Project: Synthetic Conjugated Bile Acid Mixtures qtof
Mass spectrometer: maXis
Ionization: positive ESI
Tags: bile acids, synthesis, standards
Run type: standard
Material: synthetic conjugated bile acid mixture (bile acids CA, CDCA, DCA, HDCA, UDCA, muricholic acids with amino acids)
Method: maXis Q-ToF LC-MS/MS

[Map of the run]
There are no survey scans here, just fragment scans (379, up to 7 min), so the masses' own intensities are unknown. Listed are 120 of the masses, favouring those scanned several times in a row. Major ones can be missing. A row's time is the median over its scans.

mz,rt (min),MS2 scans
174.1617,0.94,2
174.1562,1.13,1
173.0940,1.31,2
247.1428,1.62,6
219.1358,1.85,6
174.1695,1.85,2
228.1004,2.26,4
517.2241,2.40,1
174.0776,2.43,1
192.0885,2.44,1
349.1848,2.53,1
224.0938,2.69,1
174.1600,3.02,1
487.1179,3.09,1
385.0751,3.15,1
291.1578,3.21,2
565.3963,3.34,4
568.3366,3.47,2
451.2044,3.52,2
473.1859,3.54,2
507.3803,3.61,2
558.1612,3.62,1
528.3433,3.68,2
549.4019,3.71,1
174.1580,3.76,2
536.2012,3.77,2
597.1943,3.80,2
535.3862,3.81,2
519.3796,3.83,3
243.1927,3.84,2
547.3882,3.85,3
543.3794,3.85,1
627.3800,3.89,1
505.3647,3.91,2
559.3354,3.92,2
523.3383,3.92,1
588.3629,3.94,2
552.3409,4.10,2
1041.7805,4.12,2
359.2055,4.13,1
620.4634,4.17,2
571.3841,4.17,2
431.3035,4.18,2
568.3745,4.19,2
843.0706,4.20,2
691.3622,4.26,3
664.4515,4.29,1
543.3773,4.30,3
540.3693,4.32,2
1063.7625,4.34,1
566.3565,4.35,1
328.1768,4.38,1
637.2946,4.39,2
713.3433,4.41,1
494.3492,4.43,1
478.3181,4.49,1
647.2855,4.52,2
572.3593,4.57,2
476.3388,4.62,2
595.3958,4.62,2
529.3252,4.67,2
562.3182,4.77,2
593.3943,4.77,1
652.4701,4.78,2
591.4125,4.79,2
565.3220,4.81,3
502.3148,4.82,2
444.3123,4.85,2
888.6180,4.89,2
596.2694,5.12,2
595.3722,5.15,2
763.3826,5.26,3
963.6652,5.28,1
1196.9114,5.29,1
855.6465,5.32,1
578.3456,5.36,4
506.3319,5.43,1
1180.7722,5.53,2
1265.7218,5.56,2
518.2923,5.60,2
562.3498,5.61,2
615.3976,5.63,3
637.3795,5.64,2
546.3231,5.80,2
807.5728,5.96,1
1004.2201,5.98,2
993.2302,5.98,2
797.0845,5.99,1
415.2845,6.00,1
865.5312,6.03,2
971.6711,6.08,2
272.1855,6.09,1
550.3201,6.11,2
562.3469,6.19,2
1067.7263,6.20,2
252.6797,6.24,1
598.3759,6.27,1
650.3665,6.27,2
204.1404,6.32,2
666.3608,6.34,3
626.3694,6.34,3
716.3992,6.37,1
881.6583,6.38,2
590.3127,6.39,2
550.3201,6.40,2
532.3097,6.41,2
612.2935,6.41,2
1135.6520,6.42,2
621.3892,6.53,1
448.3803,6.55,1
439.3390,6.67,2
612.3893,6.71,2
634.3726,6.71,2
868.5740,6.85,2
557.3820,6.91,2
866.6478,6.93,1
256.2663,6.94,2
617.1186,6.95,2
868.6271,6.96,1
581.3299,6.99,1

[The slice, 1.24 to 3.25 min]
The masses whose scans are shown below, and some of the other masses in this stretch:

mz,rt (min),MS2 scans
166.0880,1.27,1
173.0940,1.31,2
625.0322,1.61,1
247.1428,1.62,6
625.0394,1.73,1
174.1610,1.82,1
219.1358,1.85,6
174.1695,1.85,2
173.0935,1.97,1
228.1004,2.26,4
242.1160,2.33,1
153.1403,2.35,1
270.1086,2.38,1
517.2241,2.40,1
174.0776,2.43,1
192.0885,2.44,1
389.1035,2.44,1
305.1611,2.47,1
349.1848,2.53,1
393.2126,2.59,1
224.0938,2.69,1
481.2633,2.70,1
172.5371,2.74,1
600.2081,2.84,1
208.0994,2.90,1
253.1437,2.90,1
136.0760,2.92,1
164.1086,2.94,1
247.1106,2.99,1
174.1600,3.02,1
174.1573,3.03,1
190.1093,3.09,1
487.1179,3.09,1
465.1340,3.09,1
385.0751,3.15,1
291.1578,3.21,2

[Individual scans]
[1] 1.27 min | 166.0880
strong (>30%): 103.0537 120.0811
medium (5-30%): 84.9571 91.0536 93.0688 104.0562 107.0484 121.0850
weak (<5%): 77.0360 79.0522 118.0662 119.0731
Neutral formula C9H11NO2 ([M+H]+); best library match Phenylalanine, SMILES NC(Cc1ccccc1)C(=O)O. Compound class: Carboxylic acids and derivatives.
Fragment ions:
- 91.0536 C7H7+ benzyl/tropylium
- 93.0688 C7H9+ (C2H3NO2 lost)
- 103.0537 C8H7+ (CH5NO2 lost)
- 107.0484 C7H7O+ (C2H5NO lost)
- 118.0662 C8H8N+ (CH4O2 lost)
- 120.0811 C8H10N+ phenylalanine immonium

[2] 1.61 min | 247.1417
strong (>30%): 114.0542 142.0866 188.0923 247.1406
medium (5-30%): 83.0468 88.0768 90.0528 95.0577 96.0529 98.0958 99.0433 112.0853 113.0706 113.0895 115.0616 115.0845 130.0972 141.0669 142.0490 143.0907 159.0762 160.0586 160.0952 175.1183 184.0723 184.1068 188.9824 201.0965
Likely formula C9H18N4O4 ([M+H]+, ion C9H19N4O4+). Confidence 0.79.
Fragment ions:
- 88.0768 C4H10NO+ (C5H9N3O3 lost)
- 98.0958 C6H12N+ (C3H7N3O4 lost)
- 113.0706 C5H9N2O+ (C4H10N2O3 lost)
- 130.0972 C5H12N3O+ (C4H7NO3 lost)
- 141.0669 C6H9N2O2+ (C3H10N2O2 lost)
- 142.0866 C7H12NO2+ (C2H7N3O2 lost)
- 159.0762 C6H11N2O3+ (C3H8N2O lost)
- 175.1183 C6H15N4O2+ (C3H4O2 lost)
- 184.1068 C8H14N3O2+ (CH5NO2 lost)
- 188.0923 C8H14NO4+ (CH5N3 lost)
- 247.1406 C9H19N4O4+ precursor

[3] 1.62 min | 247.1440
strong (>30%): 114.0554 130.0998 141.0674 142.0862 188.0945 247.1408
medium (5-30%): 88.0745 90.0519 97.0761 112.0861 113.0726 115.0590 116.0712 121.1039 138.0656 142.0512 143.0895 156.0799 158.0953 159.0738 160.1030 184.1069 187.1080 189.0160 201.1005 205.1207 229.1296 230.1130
Likely formula C9H18N4O4 ([M+H]+, ion C9H19N4O4+). Confidence 0.87. Class: Carboxylic acids and derivatives.
Possible structures for C9H18N4O4 [M+H]+ (probability):
- 0.11 CCOC(=O)NC(CCCN=C(N)N)C(=O)O
- 0.04 CC(O)C(=O)NC(CCCNC(=N)N)C(=O)O (in silico)
- 0.04 3-hydroxypropionyl arginine, N=C(NCCCC(N)C(=O)O)NC(=O)CCO
- 0.81 none of these
Fragment ions:
- 97.0761 C5H9N2+ (C4H10N2O4 lost)
- 112.0861 C5H10N3+ (C4H9NO4 lost)
- 113.0726 C5H9N2O+ (C4H10N2O3 lost)
- 114.0554 C5H8NO2+ (C4H11N3O2 lost)
- 116.0712 C5H10NO2+ (C4H9N3O2 lost)
- 138.0656 C6H8N3O+
- 141.0674 C6H9N2O2+ (C3H10N2O2 lost)
- 142.0512 C6H8NO3+ (C3H11N3O lost)
- 142.0862 C7H12NO2+ (C2H7N3O2 lost)
- 184.1069 C8H14N3O2+ (CH5NO2 lost)
- 187.1080 C8H15N2O3+ (CH4N2O lost)
- 188.0945 C8H14NO4+ (CH5N3 lost)
- 201.1005 C7H13N4O3+ (C2H6O lost)
- 205.1207 C8H17N2O4+ (CH2N2 lost)
- 229.1296 C9H17N4O3+ (H2O lost)
- 230.1130 C9H16N3O4+ (NH3 lost)
- 247.1408 C9H19N4O4+ precursor

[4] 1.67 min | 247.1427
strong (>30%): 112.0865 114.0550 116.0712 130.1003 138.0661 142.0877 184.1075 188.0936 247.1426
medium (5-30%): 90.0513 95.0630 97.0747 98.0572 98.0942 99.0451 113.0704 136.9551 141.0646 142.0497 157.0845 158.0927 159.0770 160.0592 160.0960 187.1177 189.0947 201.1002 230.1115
Likely formula C9H18N4O4 ([M+H]+, ion C9H19N4O4+). Confidence 0.79.
Fragment ions:
- 97.0747 C5H9N2+ (C4H10N2O4 lost)
- 99.0451 C5H7O2+ (C4H12N4O2 lost)
- 112.0865 C5H10N3+ (C4H9NO4 lost)
- 113.0704 C5H9N2O+ (C4H10N2O3 lost)
- 114.0550 C5H8NO2+ (C4H11N3O2 lost)
- 116.0712 C5H10NO2+ (C4H9N3O2 lost)
- 138.0661 C6H8N3O+
- 142.0497 C6H8NO3+ (C3H11N3O lost)
- 142.0877 C7H12NO2+ (C2H7N3O2 lost)
- 158.0927 C6H12N3O2+ (C3H7NO2 lost)
- 159.0770 C6H11N2O3+ (C3H8N2O lost)
- 184.1075 C8H14N3O2+ (CH5NO2 lost)
- 188.0936 C8H14NO4+ (CH5N3 lost)
- 201.1002 C7H13N4O3+ (C2H6O lost)
- 247.1426 C9H19N4O4+ precursor

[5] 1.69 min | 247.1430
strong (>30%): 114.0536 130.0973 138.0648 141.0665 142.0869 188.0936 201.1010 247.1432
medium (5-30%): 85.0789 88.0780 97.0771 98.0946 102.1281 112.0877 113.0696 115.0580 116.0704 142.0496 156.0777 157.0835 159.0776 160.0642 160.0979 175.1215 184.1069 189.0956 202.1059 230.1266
Likely formula C9H18N4O4 ([M+H]+, ion C9H19N4O4+). Confidence 0.79.
Fragment ions:
- 88.0780 C4H10NO+ (C5H9N3O3 lost)
- 97.0771 C5H9N2+ (C4H10N2O4 lost)
- 102.1281 C6H16N+ (C3H3N3O4 lost)
- 112.0877 C5H10N3+ (C4H9NO4 lost)
- 116.0704 C5H10NO2+ (C4H9N3O2 lost)
- 130.0973 C5H12N3O+ (C4H7NO3 lost)
- 141.0665 C6H9N2O2+ (C3H10N2O2 lost)
- 142.0496 C6H8NO3+ (C3H11N3O lost)
- 142.0869 C7H12NO2+ (C2H7N3O2 lost)
- 156.0777 C6H10N3O2+ (C3H9NO2 lost)
- 159.0776 C6H11N2O3+ (C3H8N2O lost)
- 160.0979 C7H14NO3+ (C2H5N3O lost)
- 184.1069 C8H14N3O2+ (CH5NO2 lost)
- 188.0936 C8H14NO4+ (CH5N3 lost)
- 247.1432 C9H19N4O4+ precursor

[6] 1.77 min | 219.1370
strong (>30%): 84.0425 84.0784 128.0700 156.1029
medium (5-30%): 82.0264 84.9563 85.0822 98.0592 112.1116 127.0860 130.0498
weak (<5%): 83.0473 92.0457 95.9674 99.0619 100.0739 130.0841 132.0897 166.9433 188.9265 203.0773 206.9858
The ion is C9H19N2O4+. This scan alone may not settle the call.

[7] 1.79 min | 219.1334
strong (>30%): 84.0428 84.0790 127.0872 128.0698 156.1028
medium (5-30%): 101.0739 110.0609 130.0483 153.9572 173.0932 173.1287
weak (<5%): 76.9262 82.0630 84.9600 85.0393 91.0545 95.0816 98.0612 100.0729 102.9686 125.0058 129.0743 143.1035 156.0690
Tentatively 3-hydroxypropionyl lysine, NCCCCC(NC(=O)CCO)C(=O)O (C9H18N2O4, [M+H]+).

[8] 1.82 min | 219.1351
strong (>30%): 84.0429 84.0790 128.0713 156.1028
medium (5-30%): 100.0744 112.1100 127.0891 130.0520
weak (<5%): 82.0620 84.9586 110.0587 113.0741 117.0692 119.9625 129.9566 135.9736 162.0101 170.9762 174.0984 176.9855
Likely formula C9H18N2O4 ([M+H]+, ion C9H19N2O4+).

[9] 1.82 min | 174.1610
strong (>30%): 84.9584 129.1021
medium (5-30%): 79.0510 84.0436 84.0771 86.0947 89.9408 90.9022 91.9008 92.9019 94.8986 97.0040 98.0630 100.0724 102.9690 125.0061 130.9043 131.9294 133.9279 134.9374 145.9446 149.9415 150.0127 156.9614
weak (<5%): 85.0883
Best ion formula, uncertain: C8H20N3O+. Much of the strong signal is not assigned to this ion.

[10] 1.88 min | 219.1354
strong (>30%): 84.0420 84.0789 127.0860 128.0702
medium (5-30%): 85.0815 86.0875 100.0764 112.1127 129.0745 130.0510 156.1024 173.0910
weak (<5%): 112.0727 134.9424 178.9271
Likely formula C9H18N2O4 ([M+H]+, ion C9H19N2O4+).

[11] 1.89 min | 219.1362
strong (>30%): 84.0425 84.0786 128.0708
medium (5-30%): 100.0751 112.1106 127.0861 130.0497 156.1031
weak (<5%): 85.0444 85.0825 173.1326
Likely formula C9H18N2O4 ([M+H]+, ion C9H19N2O4+).

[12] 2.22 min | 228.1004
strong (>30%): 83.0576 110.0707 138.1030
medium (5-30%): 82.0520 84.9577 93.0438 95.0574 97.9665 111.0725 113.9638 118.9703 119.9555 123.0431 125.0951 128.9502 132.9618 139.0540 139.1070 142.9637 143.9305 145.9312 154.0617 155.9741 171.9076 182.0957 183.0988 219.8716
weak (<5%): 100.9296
Likely formula C9H13N3O4 ([M+H]+, ion C9H14N3O4+). Confidence 0.92. Class: Carboxylic acids and derivatives. This scan alone may not settle the call.
Possible structures for C9H13N3O4 [M+H]+ (probability):
- 0.18 CC(O)C(=O)NC(Cc1cnc[nH]1)C(=O)O (in silico)
- 0.82 none of these
Fragment ions:
- 93.0438 C5H5N2+ (C4H9NO4 lost)
- 110.0707 C5H8N3+ (C4H6O4 lost)
- 138.1030 C7H12N3+ (C2H2O4 lost)
- 154.0617 C6H8N3O2+ (C3H6O2 lost)

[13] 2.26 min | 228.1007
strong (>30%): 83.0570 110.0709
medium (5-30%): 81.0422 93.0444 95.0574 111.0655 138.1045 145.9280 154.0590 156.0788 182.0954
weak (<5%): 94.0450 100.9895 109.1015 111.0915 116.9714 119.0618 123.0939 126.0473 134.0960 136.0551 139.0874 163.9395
Best ion formula, uncertain: C9H14N3O4+. This scan alone may not settle the call. Confidence 0.67.
Possible structures for C9H13N3O4 [M+H]+ (probability):
- 0.23 2-(ethoxycarbonylamino)-3-(1H-imidazol-5-yl)propanoic acid, CCOC(=O)NC(Cc1cnc[nH]1)C(=O)O
- 0.06 COCC(=O)NC(Cc1cnc[nH]1)C(=O)O
- 0.71 none of these
Fragment ions:
- 93.0444 C5H5N2+ (C4H9NO4 lost)
- 109.1015 C8H13+ (CHN3O4 lost)
- 110.0709 C5H8N3+ (C4H6O4 lost)
- 111.0915 C6H11N2+ (C3H3NO4 lost)
- 138.1045 C7H12N3+ (C2H2O4 lost)
- 182.0954 C8H12N3O2+ (CH2O2 lost)

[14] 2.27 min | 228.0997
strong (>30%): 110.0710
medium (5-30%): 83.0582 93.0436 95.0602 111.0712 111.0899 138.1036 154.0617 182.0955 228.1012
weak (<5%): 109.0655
Best ion formula, uncertain: C9H14N3O4+. This scan alone may not settle the call. Confidence 0.69.
Possible structures for C9H13N3O4 [M+H]+ (probability):
- 0.23 2-(ethoxycarbonylamino)-3-(1H-imidazol-5-yl)propanoic acid, CCOC(=O)NC(Cc1cnc[nH]1)C(=O)O
- 0.06 COCC(=O)NC(Cc1cnc[nH]1)C(=O)O
- 0.71 none of these
Fragment ions:
- 93.0436 C5H5N2+ (C4H9NO4 lost)
- 95.0602 C5H7N2+ (C4H7NO4 lost)
- 109.0655 C7H9O+ (C2H5N3O3 lost)
- 110.0710 C5H8N3+ (C4H6O4 lost)
- 138.1036 C7H12N3+ (C2H2O4 lost)
- 154.0617 C6H8N3O2+ (C3H6O2 lost)
- 182.0955 C8H12N3O2+ (CH2O2 lost)
- 228.1012 C9H14N3O4+ precursor

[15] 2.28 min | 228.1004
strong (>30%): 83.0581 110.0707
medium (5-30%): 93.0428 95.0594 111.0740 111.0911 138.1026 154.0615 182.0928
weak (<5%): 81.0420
Likely formula C9H13N3O4 ([M+H]+, ion C9H14N3O4+). Confidence 0.91. Class: Carboxylic acids and derivatives.
Possible structures for C9H13N3O4 [M+H]+ (probability):
- 0.20 CC(O)C(=O)NC(Cc1cnc[nH]1)C(=O)O (in silico)
- 0.80 none of these
Fragment ions:
- 95.0594 C5H7N2+ (C4H7NO4 lost)
- 110.0707 C5H8N3+ (C4H6O4 lost)
- 111.0911 C6H11N2+ (C3H3NO4 lost)
- 138.1026 C7H12N3+ (C2H2O4 lost)
- 154.0615 C6H8N3O2+ (C3H6O2 lost)
- 182.0928 C8H12N3O2+ (CH2O2 lost)

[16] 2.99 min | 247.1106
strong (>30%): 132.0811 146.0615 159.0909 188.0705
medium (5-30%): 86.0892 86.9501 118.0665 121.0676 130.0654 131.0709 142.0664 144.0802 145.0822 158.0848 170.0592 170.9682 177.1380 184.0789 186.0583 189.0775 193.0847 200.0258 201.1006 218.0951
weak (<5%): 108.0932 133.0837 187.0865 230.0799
[M+H]+ of C13H14N2O3, probably N-Acetyltryptophan, CC(=O)NC(Cc1c[nH]c2ccccc12)C(=O)O. Confidence 0.84. Class: Carboxylic acids and derivatives.
Possible structures for C13H14N2O3 [M+H]+ (probability):
- 0.84 N-Acetyltryptophan, CC(=O)NC(Cc1c[nH]c2ccccc12)C(=O)O
- 0.16 none of these
Fragment ions:
- 118.0665 C8H8N+ (C5H7NO3 lost)
- 130.0654 C9H8N+ indolylmethyl (quinolinium)
- 132.0811 C9H10N+ (C4H5NO3 lost)
- 142.0664 C10H8N+ (C3H7NO3 lost)
- 144.0802 C10H10N+ (C3H5NO3 lost)
- 146.0615 C9H8NO+ (C4H7NO2 lost)
- 159.0909 C10H11N2+ tryptophan immonium
- 170.0592 C11H8NO+ (C2H7NO2 lost)
- 187.0865 C11H11N2O+ (C2H4O2 lost)
- 188.0705 C11H10NO2+ (C2H5NO lost)
- 193.0847 C11H13O3+ (C2H2N2 lost)
- 230.0799 C13H12NO3+ (NH3 lost)

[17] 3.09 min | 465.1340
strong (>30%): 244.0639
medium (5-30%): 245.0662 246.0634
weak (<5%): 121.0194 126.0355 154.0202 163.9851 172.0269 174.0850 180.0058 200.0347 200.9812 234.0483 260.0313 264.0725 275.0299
Tentative formulas, best first: C21H25N2O8S+, score 0.11. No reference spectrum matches.

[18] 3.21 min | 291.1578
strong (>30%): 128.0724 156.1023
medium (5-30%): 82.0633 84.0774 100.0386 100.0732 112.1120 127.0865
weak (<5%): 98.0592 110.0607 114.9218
The ion is C12H23N2O6+. Confidence 0.99. Class: Carboxylic acids and derivatives.
Fragment ions:
- 98.0592 C5H8NO+ (C7H15NO5 lost)
- 100.0386 C4H6NO2+ (C8H17NO4 lost)
- 112.1120 C7H14N+ (C5H9NO6 lost)
- 127.0865 C6H11N2O+ (C6H12O5 lost)
- 128.0724 C6H10NO2+ (C6H13NO4 lost)
- 156.1023 C8H14NO2+ (C4H9NO4 lost)

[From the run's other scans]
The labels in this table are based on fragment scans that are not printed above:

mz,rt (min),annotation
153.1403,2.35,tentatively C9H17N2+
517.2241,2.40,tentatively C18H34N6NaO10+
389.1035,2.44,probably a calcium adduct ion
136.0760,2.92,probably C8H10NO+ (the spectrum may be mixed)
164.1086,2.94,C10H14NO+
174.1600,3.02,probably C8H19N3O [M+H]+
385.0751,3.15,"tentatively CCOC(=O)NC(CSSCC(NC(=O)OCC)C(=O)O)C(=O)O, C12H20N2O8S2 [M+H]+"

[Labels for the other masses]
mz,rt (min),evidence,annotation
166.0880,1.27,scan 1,"putatively Phenylalanine, C9H11NO2 [M+H]+"
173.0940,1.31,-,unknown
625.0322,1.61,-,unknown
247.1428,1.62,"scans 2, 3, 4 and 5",probably C9H18N4O4 [M+H]+
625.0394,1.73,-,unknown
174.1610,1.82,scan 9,tentatively C8H20N3O+ (the spectrum may be mixed)
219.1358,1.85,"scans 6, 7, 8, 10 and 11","tentatively 3-hydroxypropionyl lysine, C9H18N2O4 [M+H]+"
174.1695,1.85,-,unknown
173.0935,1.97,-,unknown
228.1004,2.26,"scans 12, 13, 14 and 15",probably C9H13N3O4 [M+H]+
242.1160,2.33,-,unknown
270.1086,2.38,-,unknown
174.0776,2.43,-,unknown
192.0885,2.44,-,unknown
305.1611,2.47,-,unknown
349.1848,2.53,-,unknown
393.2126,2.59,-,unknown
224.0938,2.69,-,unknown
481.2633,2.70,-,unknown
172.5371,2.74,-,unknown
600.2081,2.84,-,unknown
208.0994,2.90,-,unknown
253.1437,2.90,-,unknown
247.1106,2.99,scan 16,"likely N-Acetyltryptophan, C13H14N2O3 [M+H]+"
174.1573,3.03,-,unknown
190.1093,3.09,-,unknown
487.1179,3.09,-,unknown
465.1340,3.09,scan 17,unknown
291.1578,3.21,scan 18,C12H23N2O6+